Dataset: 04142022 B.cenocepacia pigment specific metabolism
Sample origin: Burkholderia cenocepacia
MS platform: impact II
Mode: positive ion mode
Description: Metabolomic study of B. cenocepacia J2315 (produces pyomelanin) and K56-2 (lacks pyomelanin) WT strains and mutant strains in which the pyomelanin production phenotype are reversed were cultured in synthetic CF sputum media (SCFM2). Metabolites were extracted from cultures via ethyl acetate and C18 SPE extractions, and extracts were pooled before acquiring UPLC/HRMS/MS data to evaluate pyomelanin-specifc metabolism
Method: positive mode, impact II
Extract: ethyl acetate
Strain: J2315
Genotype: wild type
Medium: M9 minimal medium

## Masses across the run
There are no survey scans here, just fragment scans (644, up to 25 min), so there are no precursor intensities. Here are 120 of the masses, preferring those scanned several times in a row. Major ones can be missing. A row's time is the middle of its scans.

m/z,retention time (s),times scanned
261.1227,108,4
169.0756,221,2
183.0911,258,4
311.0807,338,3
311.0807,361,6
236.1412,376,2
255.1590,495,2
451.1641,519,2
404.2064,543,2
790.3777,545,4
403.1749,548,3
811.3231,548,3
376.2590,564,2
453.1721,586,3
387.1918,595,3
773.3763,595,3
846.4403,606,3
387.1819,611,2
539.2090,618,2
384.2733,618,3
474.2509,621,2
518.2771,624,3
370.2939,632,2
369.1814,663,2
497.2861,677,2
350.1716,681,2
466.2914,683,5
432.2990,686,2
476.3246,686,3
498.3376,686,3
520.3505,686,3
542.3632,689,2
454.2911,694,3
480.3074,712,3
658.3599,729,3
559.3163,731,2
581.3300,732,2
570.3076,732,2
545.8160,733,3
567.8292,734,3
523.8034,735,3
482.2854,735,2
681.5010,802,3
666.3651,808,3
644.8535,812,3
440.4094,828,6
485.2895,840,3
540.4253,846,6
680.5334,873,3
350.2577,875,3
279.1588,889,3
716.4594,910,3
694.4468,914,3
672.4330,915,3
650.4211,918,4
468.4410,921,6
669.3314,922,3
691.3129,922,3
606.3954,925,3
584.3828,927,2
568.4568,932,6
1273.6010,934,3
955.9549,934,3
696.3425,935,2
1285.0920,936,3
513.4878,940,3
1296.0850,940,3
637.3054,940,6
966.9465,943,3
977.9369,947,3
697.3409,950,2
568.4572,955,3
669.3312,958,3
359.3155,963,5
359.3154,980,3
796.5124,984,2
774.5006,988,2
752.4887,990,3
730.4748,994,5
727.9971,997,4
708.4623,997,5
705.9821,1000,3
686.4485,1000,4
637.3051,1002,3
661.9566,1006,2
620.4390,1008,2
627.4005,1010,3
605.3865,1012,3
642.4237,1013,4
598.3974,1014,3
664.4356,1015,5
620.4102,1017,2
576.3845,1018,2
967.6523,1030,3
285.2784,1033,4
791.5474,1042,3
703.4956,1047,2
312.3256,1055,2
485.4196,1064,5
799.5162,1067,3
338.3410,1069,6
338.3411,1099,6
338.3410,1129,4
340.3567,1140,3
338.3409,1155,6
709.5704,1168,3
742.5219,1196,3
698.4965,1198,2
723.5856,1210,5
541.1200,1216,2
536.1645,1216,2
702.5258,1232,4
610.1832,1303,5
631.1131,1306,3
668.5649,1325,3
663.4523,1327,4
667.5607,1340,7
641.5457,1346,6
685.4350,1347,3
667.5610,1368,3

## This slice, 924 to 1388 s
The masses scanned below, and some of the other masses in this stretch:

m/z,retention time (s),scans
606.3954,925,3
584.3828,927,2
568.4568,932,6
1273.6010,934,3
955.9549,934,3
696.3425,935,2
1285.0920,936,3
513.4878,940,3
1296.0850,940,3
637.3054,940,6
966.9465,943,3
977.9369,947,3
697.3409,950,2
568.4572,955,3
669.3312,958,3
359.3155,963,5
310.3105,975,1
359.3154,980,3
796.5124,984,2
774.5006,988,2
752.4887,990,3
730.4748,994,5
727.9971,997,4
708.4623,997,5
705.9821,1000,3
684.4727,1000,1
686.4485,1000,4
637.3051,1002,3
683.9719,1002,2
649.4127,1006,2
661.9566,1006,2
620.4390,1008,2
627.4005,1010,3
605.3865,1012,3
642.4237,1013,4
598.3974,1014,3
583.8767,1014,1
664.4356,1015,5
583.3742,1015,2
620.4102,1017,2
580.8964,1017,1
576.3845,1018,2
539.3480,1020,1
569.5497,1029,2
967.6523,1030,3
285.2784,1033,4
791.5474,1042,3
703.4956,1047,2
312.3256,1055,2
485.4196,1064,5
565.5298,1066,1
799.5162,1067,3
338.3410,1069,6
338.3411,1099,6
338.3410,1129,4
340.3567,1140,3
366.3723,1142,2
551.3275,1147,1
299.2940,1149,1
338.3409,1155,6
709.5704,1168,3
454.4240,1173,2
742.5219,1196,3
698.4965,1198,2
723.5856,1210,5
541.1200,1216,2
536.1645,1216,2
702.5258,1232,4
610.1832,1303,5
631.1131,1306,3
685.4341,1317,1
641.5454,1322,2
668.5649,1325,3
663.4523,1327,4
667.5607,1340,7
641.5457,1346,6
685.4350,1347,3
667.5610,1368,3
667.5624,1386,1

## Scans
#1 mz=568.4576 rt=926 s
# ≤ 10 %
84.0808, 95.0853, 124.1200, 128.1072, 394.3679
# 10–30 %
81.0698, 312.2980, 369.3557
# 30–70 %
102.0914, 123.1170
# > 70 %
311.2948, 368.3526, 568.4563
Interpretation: Likely formula C33H61NO6 ([M+H]+, ion C33H62NO6+). Confidence 0.87.
Ranked candidates for C33H61NO6 [M+H]+:
- CCCCCCCCCCCCCCCCCC(=O)OCCN1C(C)(C)CC(OC(=O)CCC(=O)O)CC1(C)C (in silico): 0.22
- something else: 0.78
Fragment ions:
- 81.0698 C6H9+
- 84.0808 C5H10N+
- 95.0853 C7H11+
- 102.0914 C5H12NO+
- 123.1170 C9H15+
- 128.1072 C7H14NO+
- 311.2948 C20H39O2+
- 368.3526 C23H46NO2+
- 394.3679 C25H48NO2+
- 568.4563 C33H62NO6+ precursor

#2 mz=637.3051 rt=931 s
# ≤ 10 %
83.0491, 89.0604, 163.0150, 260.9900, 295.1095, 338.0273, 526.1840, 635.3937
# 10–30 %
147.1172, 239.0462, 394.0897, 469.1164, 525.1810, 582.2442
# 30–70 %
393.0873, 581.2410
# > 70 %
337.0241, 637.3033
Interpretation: Tentative composition C33H51O8P2+. Confidence 0.58.
Fragment ions:
- 83.0491 C5H7O+
- 147.1172 C11H15+
- 163.0150 C5H8O4P+
- 239.0462 C11H12O4P+
- 260.9900 C5H11O8P2+
- 393.0873 C15H23O8P2+
- 469.1164 C21H27O8P2+
- 525.1810 C25H35O8P2+
- 581.2410 C29H43O8P2+ loss of C4H8
- 637.3033 C33H51O8P2+ precursor

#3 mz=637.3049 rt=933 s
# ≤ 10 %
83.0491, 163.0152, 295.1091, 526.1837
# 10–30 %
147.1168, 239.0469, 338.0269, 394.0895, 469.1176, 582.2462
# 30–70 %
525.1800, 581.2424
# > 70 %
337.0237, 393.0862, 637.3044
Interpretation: Tentative composition C33H51O8P2+. Confidence 0.58.
Fragment ions:
- 83.0491 C5H7O+
- 147.1168 C11H15+
- 163.0152 C5H8O4P+
- 393.0862 C15H23O8P2+
- 469.1176 C21H27O8P2+
- 525.1800 C25H35O8P2+
- 581.2424 C29H43O8P2+ loss of C4H8
- 637.3044 C33H51O8P2+ precursor

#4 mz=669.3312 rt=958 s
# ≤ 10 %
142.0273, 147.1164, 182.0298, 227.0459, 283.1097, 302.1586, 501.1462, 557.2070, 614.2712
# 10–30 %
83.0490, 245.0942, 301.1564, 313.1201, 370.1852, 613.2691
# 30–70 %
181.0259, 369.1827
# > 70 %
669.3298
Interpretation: Tentative composition C34H55O9P2+. Confidence 0.57.
Fragment ions:
- 83.0490 C5H7O+
- 147.1164 C11H15+
- 181.0259 C5H10O5P+
- 227.0459 C10H12O4P+
- 369.1827 C19H30O5P+
- 501.1462 C22H31O9P2+
- 557.2070 C26H39O9P2+
- 613.2691 C30H47O9P2+ loss of C4H8
- 669.3298 C34H55O9P2+ precursor

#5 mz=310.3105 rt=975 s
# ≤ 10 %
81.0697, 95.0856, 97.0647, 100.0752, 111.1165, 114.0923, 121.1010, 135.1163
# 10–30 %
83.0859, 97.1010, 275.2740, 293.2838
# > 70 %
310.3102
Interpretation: Likely formula C20H39NO ([M+H]+, ion C20H40NO+). Confidence 0.83.
Fragment ions:
- 81.0697 C6H9+
- 83.0859 C6H11+
- 95.0856 C7H11+
- 97.0647 C6H9O+
- 97.1010 C7H13+
- 100.0752 C5H10NO+
- 111.1165 C8H15+
- 114.0923 C6H12NO+
- 121.1010 C9H13+
- 135.1163 C10H15+
- 275.2740 C20H35+ loss of H2O + NH3
- 293.2838 C20H37O+ loss of NH3
- 310.3102 C20H40NO+ precursor

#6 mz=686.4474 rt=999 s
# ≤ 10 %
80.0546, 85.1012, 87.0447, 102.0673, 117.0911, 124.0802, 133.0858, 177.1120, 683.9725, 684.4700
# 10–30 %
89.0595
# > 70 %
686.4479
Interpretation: Low-mass fragments fit 89.0595 C4H9O2+, 87.0447 C4H7O2+, 85.1012 C6H13+. Possible markers: 89.0595 (polyethylene glycol unit).

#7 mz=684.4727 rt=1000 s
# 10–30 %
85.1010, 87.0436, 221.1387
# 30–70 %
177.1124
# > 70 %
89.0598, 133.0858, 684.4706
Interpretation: Low-mass fragments fit 89.0598 C4H9O2+, 87.0436 C4H7O2+, 85.1010 C6H13+. Possible markers: 89.0598 (polyethylene glycol unit). Ranked ion formulas (unconfirmed): C37H66NO10+, score 0.09.

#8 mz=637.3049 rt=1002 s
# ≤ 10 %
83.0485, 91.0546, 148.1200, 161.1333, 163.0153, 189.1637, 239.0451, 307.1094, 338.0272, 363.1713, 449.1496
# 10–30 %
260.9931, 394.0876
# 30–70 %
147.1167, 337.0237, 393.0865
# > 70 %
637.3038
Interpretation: Low-mass fragments fit 161.1333 C12H17+, 147.1167 C11H15+, 91.0546 C7H7+.

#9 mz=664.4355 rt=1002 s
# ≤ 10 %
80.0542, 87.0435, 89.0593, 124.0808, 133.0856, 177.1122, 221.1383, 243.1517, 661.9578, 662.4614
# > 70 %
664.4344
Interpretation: Low-mass fragments fit 89.0593 C4H9O2+, 87.0435 C4H7O2+. Possible markers: 89.0593 (polyethylene glycol unit).

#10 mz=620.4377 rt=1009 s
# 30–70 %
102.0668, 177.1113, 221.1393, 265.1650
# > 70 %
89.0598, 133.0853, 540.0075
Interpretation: Tentative composition C32H62NO10+. Confidence 0.59.
Ranked candidates for C32H58O10 [M+NH4]+:
- CCCCCCCCc1ccc(OCCOCCOCCOCCOCCOCCOCCOCCOCCO)cc1: 0.11
- Igepal CA, CC(C)(C)CC(C)(C)c1ccc(OCCOCCOCCOCCOCCOCCOCCOCCOCCO)cc1: 0.03
- something else: 0.86
Fragment ions:
- 89.0598 C4H9O2+
- 133.0853 C6H13O3+
- 177.1113 C8H17O4+
- 221.1393 C10H21O5+
- 265.1650 C12H25O6+

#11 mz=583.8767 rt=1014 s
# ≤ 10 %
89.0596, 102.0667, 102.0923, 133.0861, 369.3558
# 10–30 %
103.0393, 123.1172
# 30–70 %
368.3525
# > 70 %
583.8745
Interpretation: Low-mass fragments fit 123.1172 C9H15+, 103.0393 C4H7O3+, 102.0923 C5H12NO+, 89.0596 C4H9O2+. Possible markers: 89.0596 (polyethylene glycol unit).

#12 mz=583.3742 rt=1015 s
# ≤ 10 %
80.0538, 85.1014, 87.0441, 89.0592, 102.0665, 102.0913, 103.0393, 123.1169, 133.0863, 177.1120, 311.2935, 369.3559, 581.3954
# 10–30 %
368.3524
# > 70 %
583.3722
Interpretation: Low-mass fragments fit 123.1169 C9H15+, 103.0393 C4H7O3+, 89.0592 C4H9O2+, 87.0441 C4H7O2+, 85.1014 C6H13+. Possible markers: 89.0592 (polyethylene glycol unit).

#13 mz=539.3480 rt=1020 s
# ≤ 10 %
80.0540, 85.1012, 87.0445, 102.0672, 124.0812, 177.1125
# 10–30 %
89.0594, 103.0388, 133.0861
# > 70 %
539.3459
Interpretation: Low-mass fragments fit 103.0388 C4H7O3+, 89.0594 C4H9O2+, 87.0445 C4H7O2+, 85.1012 C6H13+. Possible markers: 89.0594 (polyethylene glycol unit).

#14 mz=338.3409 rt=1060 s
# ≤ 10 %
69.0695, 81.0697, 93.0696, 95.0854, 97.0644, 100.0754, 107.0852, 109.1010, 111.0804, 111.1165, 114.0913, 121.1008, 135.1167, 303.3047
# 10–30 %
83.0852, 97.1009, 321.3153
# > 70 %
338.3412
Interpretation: Likely formula C22H43NO ([M+H]+, ion C22H44NO+). Confidence 0.96. Class: Fatty Acyls.
Fragment ions:
- 69.0695 C5H9+
- 81.0697 C6H9+
- 83.0852 C6H11+
- 93.0696 C7H9+
- 95.0854 C7H11+
- 97.0644 C6H9O+
- 97.1009 C7H13+
- 100.0754 C5H10NO+
- 107.0852 C8H11+
- 109.1010 C8H13+
- 111.0804 C7H11O+
- 111.1165 C8H15+
- 114.0913 C6H12NO+
- 121.1008 C9H13+
- 135.1167 C10H15+
- 303.3047 C22H39+ loss of H2O + NH3
- 321.3153 C22H41O+ loss of NH3
- 338.3412 C22H44NO+ precursor

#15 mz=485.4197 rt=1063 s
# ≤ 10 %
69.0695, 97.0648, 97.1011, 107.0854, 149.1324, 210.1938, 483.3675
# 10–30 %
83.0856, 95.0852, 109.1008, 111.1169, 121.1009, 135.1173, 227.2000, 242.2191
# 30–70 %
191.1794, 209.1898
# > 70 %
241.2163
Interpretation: Likely formula C29H56O5 ([M+H]+, ion C29H57O5+). Confidence 0.72.
Ranked candidates for C29H56O5 [M+H]+:
- CCCCCCCCCCCC(O)CC(=O)OC(CCCCCCCCCCC)CC(=O)OC (in silico): 0.11
- something else: 0.89
Fragment ions:
- 69.0695 C5H9+
- 83.0856 C6H11+
- 95.0852 C7H11+
- 97.0648 C6H9O+
- 97.1011 C7H13+
- 107.0854 C8H11+
- 109.1008 C8H13+
- 111.1169 C8H15+
- 121.1009 C9H13+
- 135.1173 C10H15+
- 149.1324 C11H17+
- 191.1794 C14H23+
- 209.1898 C14H25O+
- 227.2000 C14H27O2+
- 241.2163 C15H29O2+

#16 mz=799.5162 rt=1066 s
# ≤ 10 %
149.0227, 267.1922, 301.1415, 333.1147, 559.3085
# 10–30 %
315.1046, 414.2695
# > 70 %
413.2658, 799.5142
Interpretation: Tentative composition C41H76NaO13+. A better scan would help confirm this. Confidence 0.72.
Fragment ions:
- 149.0227 C8H5O3+
- 267.1922 C14H28NaO3+
- 333.1147 C12H22NaO9+
- 799.5142 C41H76NaO13+ precursor

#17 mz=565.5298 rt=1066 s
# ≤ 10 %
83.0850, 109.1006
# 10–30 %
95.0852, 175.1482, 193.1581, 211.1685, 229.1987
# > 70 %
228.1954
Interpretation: Ranked ion formulas (unconfirmed): C35H69N2O3+, score 0.76. The first would be C35H68N2O3 as [M+H]+. If C35H69N2O3+: peaks explained: 228.1954 C13H26NO2+, 211.1685 C13H23O2+, 193.1581 C13H21O+, 175.1482 C13H19+, 109.1006 C8H13+, 95.0852 C7H11+, 83.0850 C6H11+.

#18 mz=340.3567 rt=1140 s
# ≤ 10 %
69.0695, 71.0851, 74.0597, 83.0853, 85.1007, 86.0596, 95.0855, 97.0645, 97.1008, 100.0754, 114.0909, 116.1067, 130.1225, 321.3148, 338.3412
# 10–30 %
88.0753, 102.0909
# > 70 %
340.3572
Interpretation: [M+H]+ of C22H45NO; probably Docosanamide, CCCCCCCCCCCCCCCCCCCCCC(N)=O or a near isomer. Confidence 0.70. Class: Fatty Acyls.
Fragment ions:
- 69.0695 C5H9+
- 71.0851 C5H11+
- 74.0597 C3H8NO+
- 83.0853 C6H11+
- 85.1007 C6H13+
- 86.0596 C4H8NO+
- 88.0753 C4H10NO+
- 95.0855 C7H11+
- 97.0645 C6H9O+
- 97.1008 C7H13+
- 100.0754 C5H10NO+
- 102.0909 C5H12NO+
- 114.0909 C6H12NO+
- 116.1067 C6H14NO+
- 130.1225 C7H16NO+
- 340.3572 C22H46NO+ precursor

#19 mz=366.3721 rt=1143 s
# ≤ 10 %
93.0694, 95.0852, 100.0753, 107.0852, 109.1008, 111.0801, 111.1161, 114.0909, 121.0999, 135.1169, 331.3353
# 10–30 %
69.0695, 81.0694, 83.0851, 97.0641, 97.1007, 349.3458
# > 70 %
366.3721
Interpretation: Likely formula C24H47NO ([M+H]+, ion C24H48NO+). Confidence 0.94. Class: Fatty Acyls.
Fragment ions:
- 69.0695 C5H9+
- 81.0694 C6H9+
- 83.0851 C6H11+
- 93.0694 C7H9+
- 95.0852 C7H11+
- 97.0641 C6H9O+
- 97.1007 C7H13+
- 100.0753 C5H10NO+
- 107.0852 C8H11+
- 109.1008 C8H13+
- 111.0801 C7H11O+
- 111.1161 C8H15+
- 114.0909 C6H12NO+
- 121.0999 C9H13+
- 135.1169 C10H15+
- 331.3353 C24H43+ loss of H2O + NH3
- 349.3458 C24H45O+ loss of NH3
- 366.3721 C24H48NO+ precursor

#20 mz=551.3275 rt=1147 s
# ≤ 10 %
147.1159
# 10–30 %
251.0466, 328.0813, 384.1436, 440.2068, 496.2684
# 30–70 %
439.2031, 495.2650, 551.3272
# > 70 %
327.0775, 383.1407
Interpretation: [M+H]+ of C34H47O4P; best candidate, uncertain: bis(2,4-ditert-butylphenyl) phenyl phosphate, CC(C)(C)c1ccc(OP(=O)(Oc2ccccc2)Oc2ccc(C(C)(C)C)cc2C(C)(C)C)c(C(C)(C)C)c1. Confidence 0.69. Class: Organic phosphoric acids and derivatives.
Ranked candidates for C34H47O4P [M+H]+:
- bis(2,4-ditert-butylphenyl) phenyl phosphate, CC(C)(C)c1ccc(OP(=O)(Oc2ccccc2)Oc2ccc(C(C)(C)C)cc2C(C)(C)C)c(C(C)(C)C)c1: 0.69
- something else: 0.31
Fragment ions:
- 147.1159 C11H15+
- 251.0466 C12H12O4P+
- 327.0775 C18H16O4P+
- 383.1407 C22H24O4P+
- 439.2031 C26H32O4P+
- 495.2650 C30H40O4P+ loss of C4H8
- 551.3272 C34H48O4P+ precursor

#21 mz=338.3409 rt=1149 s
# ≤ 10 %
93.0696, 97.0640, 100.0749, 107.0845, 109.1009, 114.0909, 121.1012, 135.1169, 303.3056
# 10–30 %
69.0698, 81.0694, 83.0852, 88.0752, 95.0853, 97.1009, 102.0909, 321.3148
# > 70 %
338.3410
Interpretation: Tentatively the lipid FA 22:1 amide (C22H43NO, [M+H]+). Confidence 0.52.
Fragment ions:
- 69.0698 C5H9+
- 81.0694 C6H9+
- 83.0852 C6H11+
- 88.0752 C4H10NO+
- 93.0696 C7H9+
- 95.0853 C7H11+
- 97.0640 C6H9O+
- 97.1009 C7H13+
- 100.0749 C5H10NO+
- 102.0909 C5H12NO+
- 107.0845 C8H11+
- 109.1009 C8H13+
- 114.0909 C6H12NO+
- 121.1012 C9H13+
- 135.1169 C10H15+
- 303.3056 C22H39+ loss of H2O + NH3
- 321.3148 C22H41O+ loss of NH3
- 338.3410 C22H44NO+ precursor

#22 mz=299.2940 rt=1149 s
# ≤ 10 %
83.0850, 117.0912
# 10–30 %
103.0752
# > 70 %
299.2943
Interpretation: Likely formula C19H38O2 ([M+H]+, ion C19H39O2+). Confidence 0.85.
Ranked candidates for C19H38O2 [M+H]+:
- Methyl stearate, CCCCCCCCCCCCCCCCCC(=O)OC: 0.11
- something else: 0.89
Fragment ions:
- 83.0850 C6H11+
- 103.0752 C5H11O2+
- 117.0912 C6H13O2+
- 299.2943 C19H39O2+ precursor

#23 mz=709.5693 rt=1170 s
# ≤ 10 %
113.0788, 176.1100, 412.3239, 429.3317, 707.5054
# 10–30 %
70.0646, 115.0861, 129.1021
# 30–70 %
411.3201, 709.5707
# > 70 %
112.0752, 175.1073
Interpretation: Low-mass fragments fit 115.0861 C5H11N2O+, 70.0646 C4H8N+. Possible markers: 70.0646 (proline immonium).

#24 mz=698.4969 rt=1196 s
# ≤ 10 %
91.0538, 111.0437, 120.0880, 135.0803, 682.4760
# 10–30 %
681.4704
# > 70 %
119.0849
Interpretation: Likely formula C42H64O7 ([M+NH4]+, ion C42H68NO7+). Confidence 0.72.
Ranked candidates for C42H64O7 [M+NH4]+:
- CCCCCCCCCCCCCCCCCC(=O)OCC(O)C1OC(c2ccc(C)c(C)c2)OC2COC(c3ccc(C)c(C)c3)OC21: 0.33
- something else: 0.67
Fragment ions:
- 91.0538 C7H7+
- 111.0437 C6H7O2+
- 119.0849 C9H11+
- 135.0803 C9H11O+
- 681.4704 C42H65O7+ loss of NH3

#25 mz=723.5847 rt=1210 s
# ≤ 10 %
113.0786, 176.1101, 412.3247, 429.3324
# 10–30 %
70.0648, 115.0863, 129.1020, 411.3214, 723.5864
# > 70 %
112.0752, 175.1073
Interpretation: Tentative composition C42H79N2O7+. Confidence 0.66.
Fragment ions:
- 70.0648 C4H8N+
- 112.0752 C6H10NO+
- 115.0863 C5H11N2O+
- 129.1020 C6H13N2O+
- 175.1073 C7H15N2O3+
- 411.3214 C23H43N2O4+
- 429.3324 C23H45N2O5+
- 723.5864 C42H79N2O7+ precursor

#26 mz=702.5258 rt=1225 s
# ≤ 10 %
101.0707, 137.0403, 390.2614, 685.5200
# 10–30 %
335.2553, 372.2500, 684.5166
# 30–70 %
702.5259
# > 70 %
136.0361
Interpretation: Tentative composition C40H73NNaO7+. Another ion of the same compound would help confirm this. Confidence 0.54.
Fragment ions:
- 136.0361 C5H7NNaO2+
- 684.5166 C40H71NNaO6+ loss of H2O
- 702.5259 C40H73NNaO7+ precursor

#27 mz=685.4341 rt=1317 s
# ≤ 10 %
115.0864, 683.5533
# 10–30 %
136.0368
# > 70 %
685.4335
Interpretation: Ion formula C42H63NaO4P+; adduct and structure open. Another ion of the same compound would help confirm this.

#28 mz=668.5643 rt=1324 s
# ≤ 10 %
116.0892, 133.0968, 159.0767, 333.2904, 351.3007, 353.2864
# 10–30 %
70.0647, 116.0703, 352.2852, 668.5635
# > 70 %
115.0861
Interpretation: Tentative composition C39H75N2O6+. Confidence 0.86. Class: Carboxylic acids and derivatives. The selected precursor is its M+1 isotope peak.

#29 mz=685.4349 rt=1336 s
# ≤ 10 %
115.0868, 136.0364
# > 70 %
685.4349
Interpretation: Ion formula C42H63NaO4P+; adduct and structure open. Another ion of the same compound would help confirm this.

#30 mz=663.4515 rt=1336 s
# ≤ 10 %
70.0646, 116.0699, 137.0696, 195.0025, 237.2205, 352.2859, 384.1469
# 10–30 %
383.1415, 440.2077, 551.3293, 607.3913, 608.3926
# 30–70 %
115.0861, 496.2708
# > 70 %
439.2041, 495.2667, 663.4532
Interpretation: [M+H]+ of C42H63O4P, probably Tris(2,4-di-tert-butylphenyl)phosphate, CC(C)(C)c1ccc(OP(=O)(Oc2ccc(C(C)(C)C)cc2C(C)(C)C)Oc2ccc(C(C)(C)C)cc2C(C)(C)C)c(C(C)(C)C)c1. Confidence 0.81. Class: Organic phosphoric acids and derivatives.
Ranked candidates for C42H63O4P [M+H]+:
- Tris(2,4-di-tert-butylphenyl)phosphate, CC(C)(C)c1ccc(OP(=O)(Oc2ccc(C(C)(C)C)cc2C(C)(C)C)Oc2ccc(C(C)(C)C)cc2C(C)(C)C)c(C(C)(C)C)c1: 0.81
- something else: 0.19
Fragment ions:
- 237.2205 C16H29O+
- 383.1415 C22H24O4P+
- 439.2041 C26H32O4P+
- 495.2667 C30H40O4P+
- 551.3293 C34H48O4P+
- 607.3913 C38H56O4P+ loss of C4H8
- 663.4532 C42H64O4P+ precursor

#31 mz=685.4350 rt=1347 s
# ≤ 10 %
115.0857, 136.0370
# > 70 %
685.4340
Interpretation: Ion formula C42H63NaO4P+; adduct and structure open. Another ion of the same compound would help confirm this.

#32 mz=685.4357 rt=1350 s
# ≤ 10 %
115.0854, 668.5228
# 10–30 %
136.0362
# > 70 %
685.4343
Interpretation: Tentative composition C42H63NaO4P+. Another ion of the same compound would help confirm this.

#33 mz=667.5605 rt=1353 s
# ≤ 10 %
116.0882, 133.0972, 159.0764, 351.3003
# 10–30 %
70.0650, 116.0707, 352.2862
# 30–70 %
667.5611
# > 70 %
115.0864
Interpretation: Likely formula C39H74N2O6 ([M+H]+, ion C39H75N2O6+). Confidence 0.88. Class: Carboxylic acids and derivatives.
Ranked candidates for C39H74N2O6 [M+H]+:
- CCCCCCC=CCCCCCCCC(O)CC(=O)OC(CCCCCCCCCCCCC)CC(=O)NC(CCCN)C(=O)O (in silico): 0.11
- something else: 0.89
Fragment ions:
- 70.0650 C4H8N+
- 115.0864 C5H11N2O+
- 116.0707 C5H10NO2+
- 133.0972 C5H13N2O2+
- 159.0764 C6H11N2O3+
- 351.3003 C21H39N2O2+
- 352.2862 C21H38NO3+
- 667.5611 C39H75N2O6+ precursor

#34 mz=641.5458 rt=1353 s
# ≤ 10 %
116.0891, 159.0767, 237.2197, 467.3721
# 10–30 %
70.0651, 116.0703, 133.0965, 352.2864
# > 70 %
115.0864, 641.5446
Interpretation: Likely formula C37H72N2O6 ([M+H]+, ion C37H73N2O6+). Confidence 0.84.
Fragment ions:
- 70.0651 C4H8N+
- 115.0864 C5H11N2O+
- 116.0703 C5H10NO2+
- 133.0965 C5H13N2O2+
- 159.0767 C6H11N2O3+
- 237.2197 C16H29O+
- 467.3721 C28H51O5+
- 641.5446 C37H73N2O6+ precursor

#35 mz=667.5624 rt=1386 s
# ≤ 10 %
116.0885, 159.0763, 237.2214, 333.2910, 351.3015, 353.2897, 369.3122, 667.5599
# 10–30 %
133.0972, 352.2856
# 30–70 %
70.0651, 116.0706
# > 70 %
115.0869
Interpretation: Likely formula C39H74N2O6 ([M+H]+, ion C39H75N2O6+). Confidence 0.87.
Ranked candidates for C39H74N2O6 [M+H]+:
- CCCCCCC=CCCCCCCCC(O)CC(=O)OC(CCCCCCCCCCCCC)CC(=O)NC(CCCN)C(=O)O (in silico): 0.11
- something else: 0.89
Fragment ions:
- 70.0651 C4H8N+
- 115.0869 C5H11N2O+
- 116.0706 C5H10NO2+
- 133.0972 C5H13N2O2+
- 159.0763 C6H11N2O3+
- 237.2214 C16H29O+
- 333.2910 C21H37N2O+
- 352.2856 C21H38NO3+
- 369.3122 C21H41N2O3+
- 667.5599 C39H75N2O6+ precursor

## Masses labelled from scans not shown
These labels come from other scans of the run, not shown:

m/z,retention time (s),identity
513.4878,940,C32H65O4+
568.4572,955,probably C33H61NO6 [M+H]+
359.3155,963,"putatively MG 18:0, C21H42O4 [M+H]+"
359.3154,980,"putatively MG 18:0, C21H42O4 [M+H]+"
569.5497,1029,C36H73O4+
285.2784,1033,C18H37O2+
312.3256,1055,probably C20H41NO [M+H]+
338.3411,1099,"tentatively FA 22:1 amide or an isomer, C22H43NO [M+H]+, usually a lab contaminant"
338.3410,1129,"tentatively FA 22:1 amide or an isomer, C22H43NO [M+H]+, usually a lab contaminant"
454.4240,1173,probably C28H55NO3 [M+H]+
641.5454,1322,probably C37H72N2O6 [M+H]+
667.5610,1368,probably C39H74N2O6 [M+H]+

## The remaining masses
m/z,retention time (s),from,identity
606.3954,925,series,"likely a PEG-type polymer or detergent, one of a series 44.026 Da apart in neutral mass"
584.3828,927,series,"likely a PEG-type polymer or detergent, one of a series 44.026 Da apart in neutral mass"
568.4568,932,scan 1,probably C33H61NO6 [M+H]+
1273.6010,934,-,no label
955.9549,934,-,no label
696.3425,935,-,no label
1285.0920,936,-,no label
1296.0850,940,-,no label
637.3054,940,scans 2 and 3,tentatively C33H51O8P2+
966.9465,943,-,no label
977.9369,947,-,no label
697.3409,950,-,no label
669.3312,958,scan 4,tentatively C34H55O9P2+
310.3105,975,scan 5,probably C20H39NO [M+H]+
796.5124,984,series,"likely a PEG-type polymer or detergent, one of a series 44.026 Da apart in neutral mass"
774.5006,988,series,"likely a PEG-type polymer or detergent, one of a series 44.026 Da apart in neutral mass"
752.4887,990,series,"likely a PEG-type polymer or detergent, one of a series 44.026 Da apart in neutral mass"
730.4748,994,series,"likely a PEG-type polymer or detergent, one of a series 44.026 Da apart in neutral mass"
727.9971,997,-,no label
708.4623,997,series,"likely a PEG-type polymer or detergent, one of a series 44.026 Da apart in neutral mass"
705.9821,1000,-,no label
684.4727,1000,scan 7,no label
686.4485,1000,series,"likely a PEG-type polymer or detergent, one of a series 44.026 Da apart in neutral mass"
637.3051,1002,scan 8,no label
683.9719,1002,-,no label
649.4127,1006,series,"likely a PEG-type polymer or detergent, one of a series 44.026 Da apart in neutral mass"
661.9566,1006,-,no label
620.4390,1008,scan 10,tentatively C32H62NO10+
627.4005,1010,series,"likely a PEG-type polymer or detergent, one of a series 44.026 Da apart in neutral mass"
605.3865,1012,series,"likely a PEG-type polymer or detergent, one of a series 44.026 Da apart in neutral mass"
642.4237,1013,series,"likely a PEG-type polymer or detergent, one of a series 44.026 Da apart in neutral mass"
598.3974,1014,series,"likely a PEG-type polymer or detergent, one of a series 44.026 Da apart in neutral mass"
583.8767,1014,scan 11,no label
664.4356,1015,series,"likely a PEG-type polymer or detergent, one of a series 44.026 Da apart in neutral mass"
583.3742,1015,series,"likely a PEG-type polymer or detergent, one of a series 44.026 Da apart in neutral mass"
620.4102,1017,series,"likely a PEG-type polymer or detergent, one of a series 44.026 Da apart in neutral mass"
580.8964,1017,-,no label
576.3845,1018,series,"likely a PEG-type polymer or detergent, one of a series 44.026 Da apart in neutral mass"
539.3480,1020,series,"likely a PEG-type polymer or detergent, one of a series 44.026 Da apart in neutral mass"
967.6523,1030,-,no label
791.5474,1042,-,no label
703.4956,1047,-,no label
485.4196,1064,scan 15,probably C29H56O5 [M+H]+
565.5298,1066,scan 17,no label
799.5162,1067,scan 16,tentatively C41H76NaO13+
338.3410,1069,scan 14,probably C22H43NO [M+H]+
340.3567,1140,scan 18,"likely Docosanamide or an isomer, C22H45NO [M+H]+, usually a lab contaminant"
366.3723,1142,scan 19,probably C24H47NO [M+H]+
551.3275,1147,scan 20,"tentatively bis(2,4-ditert-butylphenyl) phenyl phosphate, C34H47O4P [M+H]+, usually a lab contaminant"
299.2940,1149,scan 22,probably C19H38O2 [M+H]+
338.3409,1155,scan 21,"tentatively FA 22:1 amide, C22H43NO [M+H]+, usually a lab contaminant"
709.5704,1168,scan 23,no label
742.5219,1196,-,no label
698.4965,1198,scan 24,probably C42H64O7 [M+NH4]+
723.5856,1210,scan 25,tentatively C42H79N2O7+
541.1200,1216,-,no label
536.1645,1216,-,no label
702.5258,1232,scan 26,tentatively C40H73NNaO7+
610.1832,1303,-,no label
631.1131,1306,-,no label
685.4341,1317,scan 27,probably C42H63NaO4P+
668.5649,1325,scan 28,perhaps an isotope peak of C39H75N2O6+
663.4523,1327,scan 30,"likely Tris(2,4-di-tert-butylphenyl)phosphate, C42H63O4P [M+H]+, usually a lab contaminant"
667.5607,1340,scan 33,probably C39H74N2O6 [M+H]+
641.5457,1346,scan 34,probably C37H72N2O6 [M+H]+
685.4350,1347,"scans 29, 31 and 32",probably C42H63NaO4P+
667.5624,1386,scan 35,probably C39H74N2O6 [M+H]+